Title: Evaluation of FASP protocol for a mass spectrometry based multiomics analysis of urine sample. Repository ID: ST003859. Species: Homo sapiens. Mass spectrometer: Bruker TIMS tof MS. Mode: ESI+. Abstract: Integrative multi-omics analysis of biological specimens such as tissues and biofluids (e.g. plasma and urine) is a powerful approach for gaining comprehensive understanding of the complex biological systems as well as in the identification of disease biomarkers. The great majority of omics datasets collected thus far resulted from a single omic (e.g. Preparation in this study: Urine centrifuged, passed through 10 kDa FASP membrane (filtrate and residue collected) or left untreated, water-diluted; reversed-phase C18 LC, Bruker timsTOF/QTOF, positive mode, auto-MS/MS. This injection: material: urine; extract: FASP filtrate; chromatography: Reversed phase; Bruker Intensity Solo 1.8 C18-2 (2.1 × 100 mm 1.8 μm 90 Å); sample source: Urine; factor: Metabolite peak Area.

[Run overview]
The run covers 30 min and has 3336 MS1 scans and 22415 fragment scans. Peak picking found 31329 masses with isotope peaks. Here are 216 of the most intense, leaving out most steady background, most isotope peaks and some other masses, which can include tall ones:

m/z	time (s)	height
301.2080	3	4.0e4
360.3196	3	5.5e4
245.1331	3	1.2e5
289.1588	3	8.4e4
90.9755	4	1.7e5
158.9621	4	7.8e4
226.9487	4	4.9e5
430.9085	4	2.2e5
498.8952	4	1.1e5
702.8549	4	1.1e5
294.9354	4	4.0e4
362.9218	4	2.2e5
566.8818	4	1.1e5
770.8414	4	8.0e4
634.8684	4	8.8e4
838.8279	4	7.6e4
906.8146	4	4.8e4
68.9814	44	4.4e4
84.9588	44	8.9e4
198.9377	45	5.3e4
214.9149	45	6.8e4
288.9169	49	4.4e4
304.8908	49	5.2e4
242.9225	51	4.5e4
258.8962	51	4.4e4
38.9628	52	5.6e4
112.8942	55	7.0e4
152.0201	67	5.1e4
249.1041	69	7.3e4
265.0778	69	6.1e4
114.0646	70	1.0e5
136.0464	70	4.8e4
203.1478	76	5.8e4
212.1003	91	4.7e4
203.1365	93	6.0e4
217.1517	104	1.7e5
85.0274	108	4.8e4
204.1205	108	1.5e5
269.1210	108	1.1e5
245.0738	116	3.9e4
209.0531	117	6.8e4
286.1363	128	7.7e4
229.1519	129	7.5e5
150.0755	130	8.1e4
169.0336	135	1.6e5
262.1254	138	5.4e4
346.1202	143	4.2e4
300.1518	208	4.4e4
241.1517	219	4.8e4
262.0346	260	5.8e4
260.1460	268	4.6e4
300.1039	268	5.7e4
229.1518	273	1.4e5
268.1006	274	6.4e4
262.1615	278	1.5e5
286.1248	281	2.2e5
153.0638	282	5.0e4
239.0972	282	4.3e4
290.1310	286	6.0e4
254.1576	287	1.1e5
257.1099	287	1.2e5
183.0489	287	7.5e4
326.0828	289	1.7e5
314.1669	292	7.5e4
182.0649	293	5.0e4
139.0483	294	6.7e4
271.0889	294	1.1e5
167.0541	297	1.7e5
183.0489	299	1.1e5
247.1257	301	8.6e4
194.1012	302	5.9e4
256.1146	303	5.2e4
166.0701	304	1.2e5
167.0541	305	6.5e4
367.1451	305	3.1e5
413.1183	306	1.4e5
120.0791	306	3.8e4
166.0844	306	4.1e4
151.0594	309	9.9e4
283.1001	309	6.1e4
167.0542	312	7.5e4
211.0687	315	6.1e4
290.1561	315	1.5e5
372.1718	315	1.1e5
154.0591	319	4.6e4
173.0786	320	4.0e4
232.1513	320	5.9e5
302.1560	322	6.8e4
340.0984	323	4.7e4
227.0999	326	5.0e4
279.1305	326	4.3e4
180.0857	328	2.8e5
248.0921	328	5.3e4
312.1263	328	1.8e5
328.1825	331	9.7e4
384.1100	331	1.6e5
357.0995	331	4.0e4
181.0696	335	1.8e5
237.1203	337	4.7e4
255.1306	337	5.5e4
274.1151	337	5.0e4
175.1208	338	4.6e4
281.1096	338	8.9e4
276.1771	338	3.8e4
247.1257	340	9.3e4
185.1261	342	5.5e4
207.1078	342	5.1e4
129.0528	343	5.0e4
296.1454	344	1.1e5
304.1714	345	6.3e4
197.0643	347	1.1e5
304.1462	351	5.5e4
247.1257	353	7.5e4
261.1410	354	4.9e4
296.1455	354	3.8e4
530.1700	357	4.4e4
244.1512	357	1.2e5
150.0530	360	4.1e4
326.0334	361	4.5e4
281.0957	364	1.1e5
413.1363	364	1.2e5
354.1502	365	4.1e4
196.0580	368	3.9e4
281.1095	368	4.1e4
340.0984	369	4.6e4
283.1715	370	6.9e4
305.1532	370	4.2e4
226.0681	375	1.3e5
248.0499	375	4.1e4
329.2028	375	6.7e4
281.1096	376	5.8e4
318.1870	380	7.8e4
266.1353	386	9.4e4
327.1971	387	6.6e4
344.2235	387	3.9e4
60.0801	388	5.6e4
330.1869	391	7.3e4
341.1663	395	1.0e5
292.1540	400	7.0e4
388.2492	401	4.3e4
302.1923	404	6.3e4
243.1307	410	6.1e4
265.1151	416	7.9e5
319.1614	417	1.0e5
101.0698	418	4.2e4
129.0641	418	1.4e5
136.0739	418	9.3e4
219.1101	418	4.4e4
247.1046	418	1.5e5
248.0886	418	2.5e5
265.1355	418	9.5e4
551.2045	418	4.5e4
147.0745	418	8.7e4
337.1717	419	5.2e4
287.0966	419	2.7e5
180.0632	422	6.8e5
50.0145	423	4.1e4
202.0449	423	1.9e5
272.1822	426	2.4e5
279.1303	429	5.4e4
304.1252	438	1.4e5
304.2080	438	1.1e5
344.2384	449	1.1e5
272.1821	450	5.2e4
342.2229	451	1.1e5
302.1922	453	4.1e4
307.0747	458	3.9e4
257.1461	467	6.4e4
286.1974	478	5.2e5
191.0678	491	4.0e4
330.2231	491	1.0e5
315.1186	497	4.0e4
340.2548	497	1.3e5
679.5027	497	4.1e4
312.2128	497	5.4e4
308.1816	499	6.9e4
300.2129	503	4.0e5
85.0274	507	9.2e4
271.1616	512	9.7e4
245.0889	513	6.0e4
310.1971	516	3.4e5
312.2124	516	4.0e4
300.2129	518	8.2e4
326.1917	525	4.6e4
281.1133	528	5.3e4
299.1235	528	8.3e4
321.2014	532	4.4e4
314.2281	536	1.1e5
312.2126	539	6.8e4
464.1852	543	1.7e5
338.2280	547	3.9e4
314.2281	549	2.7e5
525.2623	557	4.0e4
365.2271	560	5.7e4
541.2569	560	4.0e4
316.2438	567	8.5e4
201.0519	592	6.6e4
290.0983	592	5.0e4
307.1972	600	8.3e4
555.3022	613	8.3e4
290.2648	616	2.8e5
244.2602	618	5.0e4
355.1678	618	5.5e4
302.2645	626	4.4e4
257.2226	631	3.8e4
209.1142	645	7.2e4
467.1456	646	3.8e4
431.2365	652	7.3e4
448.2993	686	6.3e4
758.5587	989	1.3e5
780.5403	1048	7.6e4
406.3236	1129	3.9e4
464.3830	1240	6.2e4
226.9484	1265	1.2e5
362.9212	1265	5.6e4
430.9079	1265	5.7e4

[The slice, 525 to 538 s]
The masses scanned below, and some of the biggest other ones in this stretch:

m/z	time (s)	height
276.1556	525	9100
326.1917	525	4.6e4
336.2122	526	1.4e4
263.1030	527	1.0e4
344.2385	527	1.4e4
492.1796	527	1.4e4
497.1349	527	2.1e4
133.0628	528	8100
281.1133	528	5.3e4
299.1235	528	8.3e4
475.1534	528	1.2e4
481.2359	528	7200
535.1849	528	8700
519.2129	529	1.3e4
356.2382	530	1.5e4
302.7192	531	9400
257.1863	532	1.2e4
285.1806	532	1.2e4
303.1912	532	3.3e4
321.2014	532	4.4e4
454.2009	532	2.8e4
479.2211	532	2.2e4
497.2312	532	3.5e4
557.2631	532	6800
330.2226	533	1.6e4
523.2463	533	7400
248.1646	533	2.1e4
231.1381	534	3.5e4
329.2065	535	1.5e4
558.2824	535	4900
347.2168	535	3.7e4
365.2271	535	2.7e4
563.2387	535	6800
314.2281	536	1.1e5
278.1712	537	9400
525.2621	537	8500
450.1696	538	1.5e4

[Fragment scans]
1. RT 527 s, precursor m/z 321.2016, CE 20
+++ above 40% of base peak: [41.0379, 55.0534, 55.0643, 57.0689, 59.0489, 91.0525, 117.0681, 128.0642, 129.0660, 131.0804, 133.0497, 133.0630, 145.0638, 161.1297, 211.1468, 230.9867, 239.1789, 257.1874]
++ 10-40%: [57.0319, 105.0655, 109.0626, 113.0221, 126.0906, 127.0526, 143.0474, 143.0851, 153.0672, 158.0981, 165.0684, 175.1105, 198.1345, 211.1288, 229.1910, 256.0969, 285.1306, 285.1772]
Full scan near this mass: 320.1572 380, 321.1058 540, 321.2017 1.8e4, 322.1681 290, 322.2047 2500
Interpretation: Ion formula probably C19H29O4+. A better scan would help confirm this. (p = 0.80).
Structure candidates for C19H28O4 [M+H]+, most likely first:
  15% Monacolin J, CC1C=C2C=CC(C)C(CCC3CC(O)CC(=O)O3)C2C(O)C1
  3% Oryzalide A, CC1(C)C(=O)OC(O)C2(C)C1CCC13CC(CCC12)C1(C)OC31
  82% not listed
Peak formulas, by exact mass:
  257.1874 = C18H25O+
  239.1789 = C18H23+
  211.1468 = C16H19+
  175.1105 = C12H15O+
  165.0684 = C13H9+
  161.1297 = C12H17+
  153.0672 = C12H9+
  145.0638 = C10H9O+
  143.0851 = C11H11+
  143.0474 = C10H7O+
  133.0630 = C9H9O+
  133.0497 = C5H9O4+
  127.0526 = C10H7+
  117.0681 = C9H9+
  113.0221 = C5H5O3+
  109.0626 = C7H9O+
  91.0525 = C7H7+
  59.0489 = C3H7O+
  57.0689 = C4H9+
  57.0319 = C3H5O+
  55.0534 = C4H7+
  41.0379 = C3H5+

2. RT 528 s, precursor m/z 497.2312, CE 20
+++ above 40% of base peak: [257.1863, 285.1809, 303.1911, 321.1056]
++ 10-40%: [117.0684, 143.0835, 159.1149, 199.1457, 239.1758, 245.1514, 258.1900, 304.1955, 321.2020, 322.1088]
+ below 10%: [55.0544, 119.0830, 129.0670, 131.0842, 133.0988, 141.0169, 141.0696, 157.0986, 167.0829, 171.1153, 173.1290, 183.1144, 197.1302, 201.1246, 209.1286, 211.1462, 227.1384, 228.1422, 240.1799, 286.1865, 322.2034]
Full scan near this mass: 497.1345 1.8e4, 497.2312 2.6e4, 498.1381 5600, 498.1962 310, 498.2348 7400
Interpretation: Likely formula C25H36O10 ([M+H]+, ion C25H37O10+). (p = 0.84).
Peak formulas, by exact mass:
  321.2020 = C19H29O4+
  303.1911 = C19H27O3+
  285.1809 = C19H25O2+
  257.1863 = C18H25O+
  245.1514 = C16H21O2+
  239.1758 = C18H23+
  211.1462 = C16H19+
  199.1457 = C15H19+
  197.1302 = C15H17+
  183.1144 = C14H15+
  159.1149 = C12H15+
  157.0986 = C12H13+
  143.0835 = C11H11+
  141.0169 = C6H5O4+
  133.0988 = C10H13+
  117.0684 = C9H9+

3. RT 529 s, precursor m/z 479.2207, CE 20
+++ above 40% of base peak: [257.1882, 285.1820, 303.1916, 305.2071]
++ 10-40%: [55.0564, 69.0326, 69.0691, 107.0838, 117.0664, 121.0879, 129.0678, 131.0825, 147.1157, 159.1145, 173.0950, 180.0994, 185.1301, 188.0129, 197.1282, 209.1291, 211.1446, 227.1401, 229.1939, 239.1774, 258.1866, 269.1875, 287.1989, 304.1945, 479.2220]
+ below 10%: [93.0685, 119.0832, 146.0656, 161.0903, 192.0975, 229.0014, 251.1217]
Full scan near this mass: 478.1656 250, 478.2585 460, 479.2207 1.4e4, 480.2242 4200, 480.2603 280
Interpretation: Ion formula probably C25H35O9+. A better scan would help confirm this. (p = 0.71).
Peak formulas, by exact mass:
  479.2220 = C25H35O9+ precursor
  305.2071 = C19H29O3+
  303.1916 = C19H27O3+
  287.1989 = C19H27O2+
  285.1820 = C19H25O2+
  269.1875 = C19H25O+
  257.1882 = C18H25O+
  239.1774 = C18H23+
  229.1939 = C17H25+
  227.1401 = C16H19O+
  211.1446 = C16H19+
  209.1291 = C16H17+
  185.1301 = C14H17+
  173.0950 = C12H13O+
  159.1145 = C12H15+
  147.1157 = C11H15+
  129.0678 = C10H9+
  119.0832 = C9H11+
  107.0838 = C8H11+
  93.0685 = C7H9+
  69.0691 = C5H9+
  69.0326 = C4H5O+

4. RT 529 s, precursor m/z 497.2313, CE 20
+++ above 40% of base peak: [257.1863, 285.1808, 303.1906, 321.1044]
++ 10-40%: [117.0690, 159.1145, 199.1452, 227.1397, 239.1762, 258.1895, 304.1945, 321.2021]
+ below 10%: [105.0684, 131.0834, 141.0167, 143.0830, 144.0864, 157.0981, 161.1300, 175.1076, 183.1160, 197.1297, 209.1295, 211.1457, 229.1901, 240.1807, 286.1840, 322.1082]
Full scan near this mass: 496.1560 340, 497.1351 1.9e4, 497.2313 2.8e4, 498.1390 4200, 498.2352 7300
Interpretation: Likely formula C25H36O10 ([M+H]+, ion C25H37O10+). (p = 0.85).
Peak formulas, by exact mass:
  321.2021 = C19H29O4+
  303.1906 = C19H27O3+
  285.1808 = C19H25O2+
  257.1863 = C18H25O+
  239.1762 = C18H23+
  227.1397 = C16H19O+
  211.1457 = C16H19+
  209.1295 = C16H17+
  199.1452 = C15H19+
  197.1297 = C15H17+
  183.1160 = C14H15+
  161.1300 = C12H17+
  159.1145 = C12H15+
  143.0830 = C11H11+
  141.0167 = C6H5O4+
  131.0834 = C10H11+
  117.0690 = C9H9+
  105.0684 = C8H9+

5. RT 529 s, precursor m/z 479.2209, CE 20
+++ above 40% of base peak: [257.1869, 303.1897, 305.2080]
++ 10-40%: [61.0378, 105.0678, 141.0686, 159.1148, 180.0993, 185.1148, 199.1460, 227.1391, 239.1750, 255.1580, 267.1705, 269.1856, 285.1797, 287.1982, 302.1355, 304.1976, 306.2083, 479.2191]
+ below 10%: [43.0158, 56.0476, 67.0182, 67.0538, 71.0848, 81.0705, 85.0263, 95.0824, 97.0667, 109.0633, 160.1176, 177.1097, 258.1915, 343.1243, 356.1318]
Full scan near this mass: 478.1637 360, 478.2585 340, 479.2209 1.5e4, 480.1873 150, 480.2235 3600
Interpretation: Ion formula probably C25H35O9+. A better scan would help confirm this. (p = 0.71).
Peak formulas, by exact mass:
  305.2080 = C19H29O3+
  287.1982 = C19H27O2+
  269.1856 = C19H25O+
  267.1705 = C19H23O+
  257.1869 = C18H25O+
  255.1580 = C14H23O4+
  199.1460 = C15H19+
  185.1148 = C10H17O3+
  177.1097 = C8H17O4+
  159.1148 = C12H15+
  141.0686 = C11H9+
  109.0633 = C7H9O+
  105.0678 = C8H9+
  85.0263 = C4H5O2+
  81.0705 = C6H9+
  71.0848 = C5H11+
  67.0538 = C5H7+
  67.0182 = C4H3O+
  43.0158 = C2H3O+

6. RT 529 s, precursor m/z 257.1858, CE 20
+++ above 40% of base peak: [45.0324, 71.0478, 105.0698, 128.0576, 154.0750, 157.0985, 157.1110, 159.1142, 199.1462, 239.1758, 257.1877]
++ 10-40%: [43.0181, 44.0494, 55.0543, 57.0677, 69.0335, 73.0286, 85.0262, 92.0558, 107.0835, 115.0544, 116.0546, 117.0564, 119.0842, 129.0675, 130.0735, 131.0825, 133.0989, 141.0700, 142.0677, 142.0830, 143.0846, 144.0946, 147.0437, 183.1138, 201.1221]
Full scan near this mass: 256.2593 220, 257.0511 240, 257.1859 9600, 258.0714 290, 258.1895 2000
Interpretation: Elutes with scan 1, which has this ion among its fragments, so it may be a piece broken off in the ion source. Without that clue: Ion formula probably C18H25O+. A better scan would help confirm this. (p = 0.80).
Peak formulas, by exact mass:
  257.1877 = C18H25O+ precursor
  239.1758 = C18H23+
  199.1462 = C15H19+
  183.1138 = C14H15+
  159.1142 = C12H15+
  157.0985 = C12H13+
  143.0846 = C11H11+
  141.0700 = C11H9+
  133.0989 = C10H13+
  129.0675 = C10H9+
  119.0842 = C9H11+
  115.0544 = C9H7+
  107.0835 = C8H11+
  105.0698 = C8H9+
  71.0478 = C4H7O+
  69.0335 = C4H5O+
  57.0677 = C4H9+
  55.0543 = C4H7+
  45.0324 = C2H5O+
  43.0181 = C2H3O+

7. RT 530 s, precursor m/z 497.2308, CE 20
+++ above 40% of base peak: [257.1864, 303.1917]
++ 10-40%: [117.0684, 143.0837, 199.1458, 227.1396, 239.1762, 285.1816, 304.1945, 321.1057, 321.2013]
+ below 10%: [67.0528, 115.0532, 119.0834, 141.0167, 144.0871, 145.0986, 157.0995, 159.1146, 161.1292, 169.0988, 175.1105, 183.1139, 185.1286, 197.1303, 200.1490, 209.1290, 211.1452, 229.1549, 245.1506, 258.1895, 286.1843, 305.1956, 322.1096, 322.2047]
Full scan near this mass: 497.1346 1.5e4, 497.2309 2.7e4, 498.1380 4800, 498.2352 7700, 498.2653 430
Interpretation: Likely formula C25H36O10 ([M+H]+, ion C25H37O10+). (p = 0.85).
Peak formulas, by exact mass:
  321.2013 = C19H29O4+
  303.1917 = C19H27O3+
  285.1816 = C19H25O2+
  257.1864 = C18H25O+
  245.1506 = C16H21O2+
  239.1762 = C18H23+
  227.1396 = C16H19O+
  211.1452 = C16H19+
  199.1458 = C15H19+
  183.1139 = C14H15+
  159.1146 = C12H15+
  157.0995 = C12H13+
  143.0837 = C11H11+
  141.0167 = C6H5O4+
  117.0684 = C9H9+
  67.0528 = C5H7+

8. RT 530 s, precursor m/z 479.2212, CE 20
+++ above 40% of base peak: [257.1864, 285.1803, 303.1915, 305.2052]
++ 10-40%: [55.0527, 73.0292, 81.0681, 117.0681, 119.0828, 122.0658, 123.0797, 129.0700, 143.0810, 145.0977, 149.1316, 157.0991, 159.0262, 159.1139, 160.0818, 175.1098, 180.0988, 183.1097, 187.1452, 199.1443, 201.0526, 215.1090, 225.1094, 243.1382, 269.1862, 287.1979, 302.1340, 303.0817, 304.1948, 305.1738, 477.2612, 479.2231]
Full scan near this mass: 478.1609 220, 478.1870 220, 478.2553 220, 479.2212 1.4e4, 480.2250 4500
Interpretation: Ion formula probably C25H35O9+. A better scan would help confirm this. (p = 0.71).
Peak formulas, by exact mass:
  479.2231 = C25H35O9+ precursor
  305.1738 = C18H25O4+
  303.1915 = C19H27O3+
  303.0817 = C16H15O6+
  287.1979 = C19H27O2+
  285.1803 = C19H25O2+
  269.1862 = C19H25O+
  257.1864 = C18H25O+
  243.1382 = C16H19O2+
  225.1094 = C12H17O4+
  201.0526 = C12H9O3+
  187.1452 = C14H19+
  175.1098 = C12H15O+
  159.0262 = C6H7O5+
  157.0991 = C12H13+
  149.1316 = C11H17+
  129.0700 = C10H9+
  123.0797 = C8H11O+
  117.0681 = C9H9+
  81.0681 = C6H9+
  73.0292 = C3H5O2+
  55.0527 = C4H7+

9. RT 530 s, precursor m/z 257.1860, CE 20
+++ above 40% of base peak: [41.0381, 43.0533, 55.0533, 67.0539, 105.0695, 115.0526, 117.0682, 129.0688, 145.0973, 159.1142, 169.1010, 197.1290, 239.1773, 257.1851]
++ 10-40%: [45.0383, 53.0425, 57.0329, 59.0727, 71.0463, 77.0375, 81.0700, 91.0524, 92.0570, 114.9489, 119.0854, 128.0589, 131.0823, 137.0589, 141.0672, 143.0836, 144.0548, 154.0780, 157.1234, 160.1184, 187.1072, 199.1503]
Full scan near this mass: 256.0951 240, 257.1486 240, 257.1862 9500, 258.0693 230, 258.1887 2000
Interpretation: Elutes with scan 1, which has this ion among its fragments, so it may be a piece broken off in the ion source. Going by this scan only: Losses from the precursor: H2O to 239.1773. Ranked ion formulas (unconfirmed): C18H25O+, score 0.69. If C18H25O+: assigned product ions: 239.1773 C18H23+, 169.1010 C13H13+, 159.1142 C12H15+, 143.0836 C11H11+, 129.0688 C10H9+, 119.0854 C9H11+, 117.0682 C9H9+, 115.0526 C9H7+, 105.0695 C8H9+, 91.0524 C7H7+, 81.0700 C6H9+, 77.0375 C6H5+, 67.0539 C5H7+, 57.0329 C3H5O+, 55.0533 C4H7+, 43.0533 C3H7+, 41.0381 C3H5+.

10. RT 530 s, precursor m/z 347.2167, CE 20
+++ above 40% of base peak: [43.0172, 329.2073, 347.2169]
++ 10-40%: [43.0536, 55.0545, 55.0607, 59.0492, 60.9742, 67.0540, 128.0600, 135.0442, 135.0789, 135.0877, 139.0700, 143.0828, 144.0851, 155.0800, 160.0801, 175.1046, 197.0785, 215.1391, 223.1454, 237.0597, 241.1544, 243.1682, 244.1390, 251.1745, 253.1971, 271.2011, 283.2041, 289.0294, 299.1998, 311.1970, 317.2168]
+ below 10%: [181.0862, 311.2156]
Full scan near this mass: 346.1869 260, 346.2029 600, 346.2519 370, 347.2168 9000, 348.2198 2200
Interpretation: Losses from the precursor: H2O to 329.2073, 2 H2O to 311.1970, CH2O2 + H2O to 283.2041. Low-mass fragments fit 59.0492 C3H7O+, 55.0545 C4H7+, 43.0536 C3H7+, 43.0172 C2H3O+. Ranked ion formulas (unconfirmed): C19H32NaO4+, score 0.42.

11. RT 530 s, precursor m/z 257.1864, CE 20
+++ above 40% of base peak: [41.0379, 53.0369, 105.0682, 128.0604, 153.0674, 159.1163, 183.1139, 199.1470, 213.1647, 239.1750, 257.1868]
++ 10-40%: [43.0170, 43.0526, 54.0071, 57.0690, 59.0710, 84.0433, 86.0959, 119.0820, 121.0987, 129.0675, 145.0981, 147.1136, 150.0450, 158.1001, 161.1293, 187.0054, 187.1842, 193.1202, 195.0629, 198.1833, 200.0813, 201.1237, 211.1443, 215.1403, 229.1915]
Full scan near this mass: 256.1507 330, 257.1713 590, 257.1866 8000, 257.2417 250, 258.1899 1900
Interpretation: Appears at about the same time as scan 1, whose fragments include this mass, so it may be a piece formed before the scan. Without that clue: Losses from the precursor: H2O to 239.1750, C3H6 to 215.1403, C2H6O to 211.1443, C4H8 to 201.1237. Low-mass fragments fit 86.0959 C5H12N+, 57.0690 C4H9+, 43.0526 C3H7+, 43.0170 C2H3O+, 41.0379 C3H5+.

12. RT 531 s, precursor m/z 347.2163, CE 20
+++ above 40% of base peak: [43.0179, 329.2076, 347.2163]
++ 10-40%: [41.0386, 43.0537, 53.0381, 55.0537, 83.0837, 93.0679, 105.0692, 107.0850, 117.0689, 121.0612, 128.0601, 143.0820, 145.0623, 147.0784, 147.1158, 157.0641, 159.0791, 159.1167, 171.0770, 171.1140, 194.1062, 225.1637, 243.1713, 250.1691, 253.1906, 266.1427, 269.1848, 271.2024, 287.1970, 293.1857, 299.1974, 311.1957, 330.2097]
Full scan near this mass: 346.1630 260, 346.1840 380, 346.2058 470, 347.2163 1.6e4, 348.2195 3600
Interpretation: Ion formula probably C21H31O4+. This ion alone may not settle the call. (p = 0.74).
Peak formulas, by exact mass:
  347.2163 = C21H31O4+ precursor
  329.2076 = C21H29O3+
  311.1957 = C21H27O2+
  299.1974 = C20H27O2+
  293.1857 = C21H25O+
  287.1970 = C19H27O2+
  271.2024 = C19H27O+
  243.1713 = C17H23O+
  225.1637 = C17H21+
  171.1140 = C13H15+
  159.1167 = C12H15+
  159.0791 = C11H11O+
  157.0641 = C11H9O+
  147.1158 = C11H15+
  147.0784 = C10H11O+
  145.0623 = C10H9O+
  117.0689 = C9H9+
  107.0850 = C8H11+
  105.0692 = C8H9+
  93.0679 = C7H9+
  83.0837 = C6H11+
  55.0537 = C4H7+
  53.0381 = C4H5+
  43.0537 = C3H7+
  43.0179 = C2H3O+
  41.0386 = C3H5+

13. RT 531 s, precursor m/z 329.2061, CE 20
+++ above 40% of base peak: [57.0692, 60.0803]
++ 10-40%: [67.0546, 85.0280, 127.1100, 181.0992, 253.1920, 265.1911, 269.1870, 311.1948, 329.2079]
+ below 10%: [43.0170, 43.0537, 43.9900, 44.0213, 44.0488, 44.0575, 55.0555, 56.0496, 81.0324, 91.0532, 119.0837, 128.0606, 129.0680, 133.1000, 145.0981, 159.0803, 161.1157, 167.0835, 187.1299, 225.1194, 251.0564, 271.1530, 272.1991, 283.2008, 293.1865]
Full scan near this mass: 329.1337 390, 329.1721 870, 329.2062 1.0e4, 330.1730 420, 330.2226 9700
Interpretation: Comes out with scan 12, whose fragments include this mass, so it may be a piece broken off in the ion source. Going by this scan only: Ion formula probably C21H29O3+. This ion alone may not settle the call. (p = 0.83).
Peak formulas, by exact mass:
  329.2079 = C21H29O3+ precursor
  293.1865 = C21H25O+
  269.1870 = C19H25O+
  265.1911 = C20H25+
  253.1920 = C19H25+
  187.1299 = C10H19O3+
  181.0992 = C14H13+
  167.0835 = C13H11+
  161.1157 = C8H17O3+
  159.0803 = C11H11O+
  133.1000 = C10H13+
  129.0680 = C10H9+
  127.1100 = C8H15O+
  119.0837 = C9H11+
  91.0532 = C7H7+
  85.0280 = C4H5O2+
  81.0324 = C5H5O+
  67.0546 = C5H7+
  57.0692 = C4H9+
  55.0555 = C4H7+
  43.0537 = C3H7+
  43.0170 = C2H3O+

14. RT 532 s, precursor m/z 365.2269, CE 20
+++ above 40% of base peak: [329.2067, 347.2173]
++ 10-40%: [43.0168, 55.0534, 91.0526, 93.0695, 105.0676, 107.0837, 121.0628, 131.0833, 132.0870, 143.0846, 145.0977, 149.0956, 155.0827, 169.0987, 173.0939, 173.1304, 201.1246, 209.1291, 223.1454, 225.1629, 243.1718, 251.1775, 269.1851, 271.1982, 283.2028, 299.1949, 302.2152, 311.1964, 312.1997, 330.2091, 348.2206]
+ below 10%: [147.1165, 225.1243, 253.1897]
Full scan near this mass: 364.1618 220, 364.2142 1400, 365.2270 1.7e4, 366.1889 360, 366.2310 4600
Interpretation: Ion formula probably C21H33O5+. This ion alone may not settle the call. (p = 0.82).
Peak formulas, by exact mass:
  347.2173 = C21H31O4+
  329.2067 = C21H29O3+
  311.1964 = C21H27O2+
  283.2028 = C20H27O+
  251.1775 = C19H23+
  243.1718 = C17H23O+
  201.1246 = C14H17O+
  173.1304 = C13H17+
  173.0939 = C12H13O+
  169.0987 = C13H13+
  149.0956 = C10H13O+
  147.1165 = C11H15+
  143.0846 = C11H11+
  131.0833 = C10H11+
  121.0628 = C8H9O+
  107.0837 = C8H11+
  105.0676 = C8H9+
  93.0695 = C7H9+
  91.0526 = C7H7+
  55.0534 = C4H7+
  43.0168 = C2H3O+

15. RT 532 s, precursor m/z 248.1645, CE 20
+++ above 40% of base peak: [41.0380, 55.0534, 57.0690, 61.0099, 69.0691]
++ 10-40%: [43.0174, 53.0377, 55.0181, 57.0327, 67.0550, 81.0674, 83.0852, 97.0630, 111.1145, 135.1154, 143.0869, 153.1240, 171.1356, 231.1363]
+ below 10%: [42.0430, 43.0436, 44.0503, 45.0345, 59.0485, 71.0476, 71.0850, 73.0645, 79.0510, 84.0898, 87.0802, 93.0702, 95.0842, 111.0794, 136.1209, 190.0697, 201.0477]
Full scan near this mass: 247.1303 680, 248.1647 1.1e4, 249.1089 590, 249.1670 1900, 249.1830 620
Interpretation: Ion formula probably C12H26NO2S+. (p = 0.61).
Peak formulas, by exact mass:
  171.1356 = C10H19O2+
  143.0869 = C8H15S+
  135.1154 = C10H15+
  111.1145 = C8H15+
  111.0794 = C7H11O+
  97.0630 = C6H9O+
  95.0842 = C7H11+
  93.0702 = C7H9+
  87.0802 = C5H11O+
  83.0852 = C6H11+
  73.0645 = C4H9O+
  71.0850 = C5H11+
  71.0476 = C4H7O+
  69.0691 = C5H9+
  67.0550 = C5H7+
  61.0099 = C2H5S+
  59.0485 = C3H7O+
  57.0690 = C4H9+
  57.0327 = C3H5O+
  55.0534 = C4H7+
  55.0181 = C3H3O+
  53.0377 = C4H5+
  45.0345 = C2H5O+
  44.0503 = C2H6N+
  43.0174 = C2H3O+
  41.0380 = C3H5+

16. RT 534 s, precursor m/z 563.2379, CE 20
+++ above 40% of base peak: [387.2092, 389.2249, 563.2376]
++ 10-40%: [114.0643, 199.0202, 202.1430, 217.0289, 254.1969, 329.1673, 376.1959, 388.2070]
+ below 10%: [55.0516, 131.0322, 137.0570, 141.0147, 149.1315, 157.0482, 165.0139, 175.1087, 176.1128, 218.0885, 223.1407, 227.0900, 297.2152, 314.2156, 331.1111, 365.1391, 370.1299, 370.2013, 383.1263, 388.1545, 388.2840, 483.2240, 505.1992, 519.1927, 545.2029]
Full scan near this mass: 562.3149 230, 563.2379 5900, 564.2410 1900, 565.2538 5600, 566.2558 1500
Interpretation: Ion formula probably C27H40NaO11+. A better scan would help confirm this. (p = 0.79).
Peak formulas, by exact mass:
  563.2376 = C27H40NaO11+ precursor
  483.2240 = C24H35O10+
  389.2249 = C21H34NaO5+
  387.2092 = C21H32NaO5+
  383.1263 = C16H24NaO9+
  331.1111 = C16H20NaO6+
  329.1673 = C18H26NaO4+
  297.2152 = C19H30NaO+
  199.0202 = C6H8NaO6+
  175.1087 = C10H16NaO+
  165.0139 = C6H6NaO4+
  149.1315 = C11H17+
  141.0147 = C4H6NaO4+
  137.0570 = C6H10NaO2+

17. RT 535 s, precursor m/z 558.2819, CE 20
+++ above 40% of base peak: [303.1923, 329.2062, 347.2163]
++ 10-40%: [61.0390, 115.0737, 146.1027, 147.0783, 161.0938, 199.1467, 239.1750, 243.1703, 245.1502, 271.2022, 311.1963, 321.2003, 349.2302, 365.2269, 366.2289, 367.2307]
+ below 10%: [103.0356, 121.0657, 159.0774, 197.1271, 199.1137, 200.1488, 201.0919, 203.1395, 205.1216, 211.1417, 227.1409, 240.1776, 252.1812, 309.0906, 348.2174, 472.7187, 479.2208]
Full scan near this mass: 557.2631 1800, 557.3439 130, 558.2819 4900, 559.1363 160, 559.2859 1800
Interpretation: Ion formula probably C27H44NO11+. A better scan would help confirm this. (p = 0.75).
Structure candidates for C27H40O11 [M+NH4]+, most likely first:
  14% CC12CCC(OC3OC(C(=O)O)C(O)C(O)C3O)CC1CCC1C2C(=O)CC2(C)C1CCC2(O)C(=O)CO
  86% not listed
Peak formulas, by exact mass:
  479.2208 = C25H35O9+
  367.2307 = C17H35O8+
  365.2269 = C21H33O5+
  347.2163 = C21H31O4+
  329.2062 = C21H29O3+
  303.1923 = C19H27O3+
  271.2022 = C19H27O+
  252.1812 = C11H26NO5+
  245.1502 = C16H21O2+
  243.1703 = C17H23O+
  227.1409 = C16H19O+
  205.1216 = C13H17O2+
  201.0919 = C13H13O2+
  199.1467 = C15H19+
  161.0938 = C11H13O+
  147.0783 = C10H11O+
  121.0657 = C8H9O+
  115.0737 = C6H11O2+

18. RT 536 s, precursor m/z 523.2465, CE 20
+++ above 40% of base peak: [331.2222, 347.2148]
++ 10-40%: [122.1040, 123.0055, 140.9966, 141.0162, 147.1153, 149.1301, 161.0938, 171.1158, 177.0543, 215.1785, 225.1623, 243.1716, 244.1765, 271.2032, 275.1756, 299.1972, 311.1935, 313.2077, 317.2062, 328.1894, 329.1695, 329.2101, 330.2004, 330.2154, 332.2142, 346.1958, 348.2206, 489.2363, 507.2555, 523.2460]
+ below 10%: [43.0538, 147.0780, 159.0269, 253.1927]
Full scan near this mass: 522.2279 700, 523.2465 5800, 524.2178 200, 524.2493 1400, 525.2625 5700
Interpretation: Ion formula probably C27H39O10+. A better scan would help confirm this. (p = 0.72).
Peak formulas, by exact mass:
  523.2460 = C27H39O10+ precursor
  331.2222 = C21H31O3+
  329.2101 = C21H29O3+
  329.1695 = C20H25O4+
  317.2062 = C20H29O3+
  299.1972 = C20H27O2+
  275.1756 = C21H23+
  271.2032 = C19H27O+
  253.1927 = C19H25+
  243.1716 = C17H23O+
  225.1623 = C17H21+
  215.1785 = C16H23+
  177.0543 = C10H9O3+
  171.1158 = C13H15+
  161.0938 = C11H13O+
  159.0269 = C6H7O5+
  149.1301 = C11H17+
  147.1153 = C11H15+
  147.0780 = C10H11O+
  141.0162 = C6H5O4+
  43.0538 = C3H7+

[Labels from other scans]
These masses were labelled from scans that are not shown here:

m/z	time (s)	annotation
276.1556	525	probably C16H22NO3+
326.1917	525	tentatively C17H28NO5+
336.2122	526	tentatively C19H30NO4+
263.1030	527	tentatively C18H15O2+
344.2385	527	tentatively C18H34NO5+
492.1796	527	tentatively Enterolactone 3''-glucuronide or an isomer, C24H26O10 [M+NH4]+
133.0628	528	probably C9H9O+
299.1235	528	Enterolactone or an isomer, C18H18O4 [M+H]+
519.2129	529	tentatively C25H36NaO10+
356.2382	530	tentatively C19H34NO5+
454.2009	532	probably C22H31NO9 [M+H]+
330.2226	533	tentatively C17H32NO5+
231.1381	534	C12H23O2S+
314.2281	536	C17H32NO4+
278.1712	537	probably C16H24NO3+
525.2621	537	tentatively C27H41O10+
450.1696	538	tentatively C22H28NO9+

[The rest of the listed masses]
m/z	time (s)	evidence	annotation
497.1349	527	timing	probably [M+Na]+ of the molecule that gives 492.1796 (tentatively Enterolactone 3''-glucuronide or an isomer)
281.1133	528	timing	probably [M+H-H2O]+ of the molecule that gives 299.1235 (Enterolactone or an isomer)
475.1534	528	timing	probably [M+H]+ of the molecule that gives 492.1796 (tentatively Enterolactone 3''-glucuronide or an isomer)
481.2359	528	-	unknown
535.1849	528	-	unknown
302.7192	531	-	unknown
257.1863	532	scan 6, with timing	C18H25O+, probably an in-source fragment of the molecule that gives 321.2014 (tentatively C19H29O4+)
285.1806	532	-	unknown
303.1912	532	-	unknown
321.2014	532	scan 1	tentatively C19H29O4+
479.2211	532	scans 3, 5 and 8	tentatively C25H35O9+
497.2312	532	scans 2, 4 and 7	probably C25H36O10 [M+H]+
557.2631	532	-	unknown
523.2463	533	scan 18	tentatively C27H39O10+
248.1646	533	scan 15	tentatively C12H26NO2S+
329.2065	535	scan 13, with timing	C21H29O3+, probably an in-source fragment of the molecule that gives 365.2271 (tentatively C21H33O5+)
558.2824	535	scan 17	tentatively C27H44NO11+
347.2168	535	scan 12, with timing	C21H31O4+, probably an in-source fragment of the molecule that gives 365.2271 (tentatively C21H33O5+)
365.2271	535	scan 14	tentatively C21H33O5+
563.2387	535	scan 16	tentatively C27H40NaO11+

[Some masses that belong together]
- At 527 s, 3 masses probably come from one molecule, tentatively Enterolactone 3''-glucuronide or an isomer (C24H26O10): 492.1796 [M+NH4]+, 475.1534 [M+H]+ and 497.1349 [M+Na]+.
- At 528 s, 2 masses probably come from one molecule, Enterolactone or an isomer (C18H18O4): 299.1235 [M+H]+ and 281.1133 [M+H-H2O]+.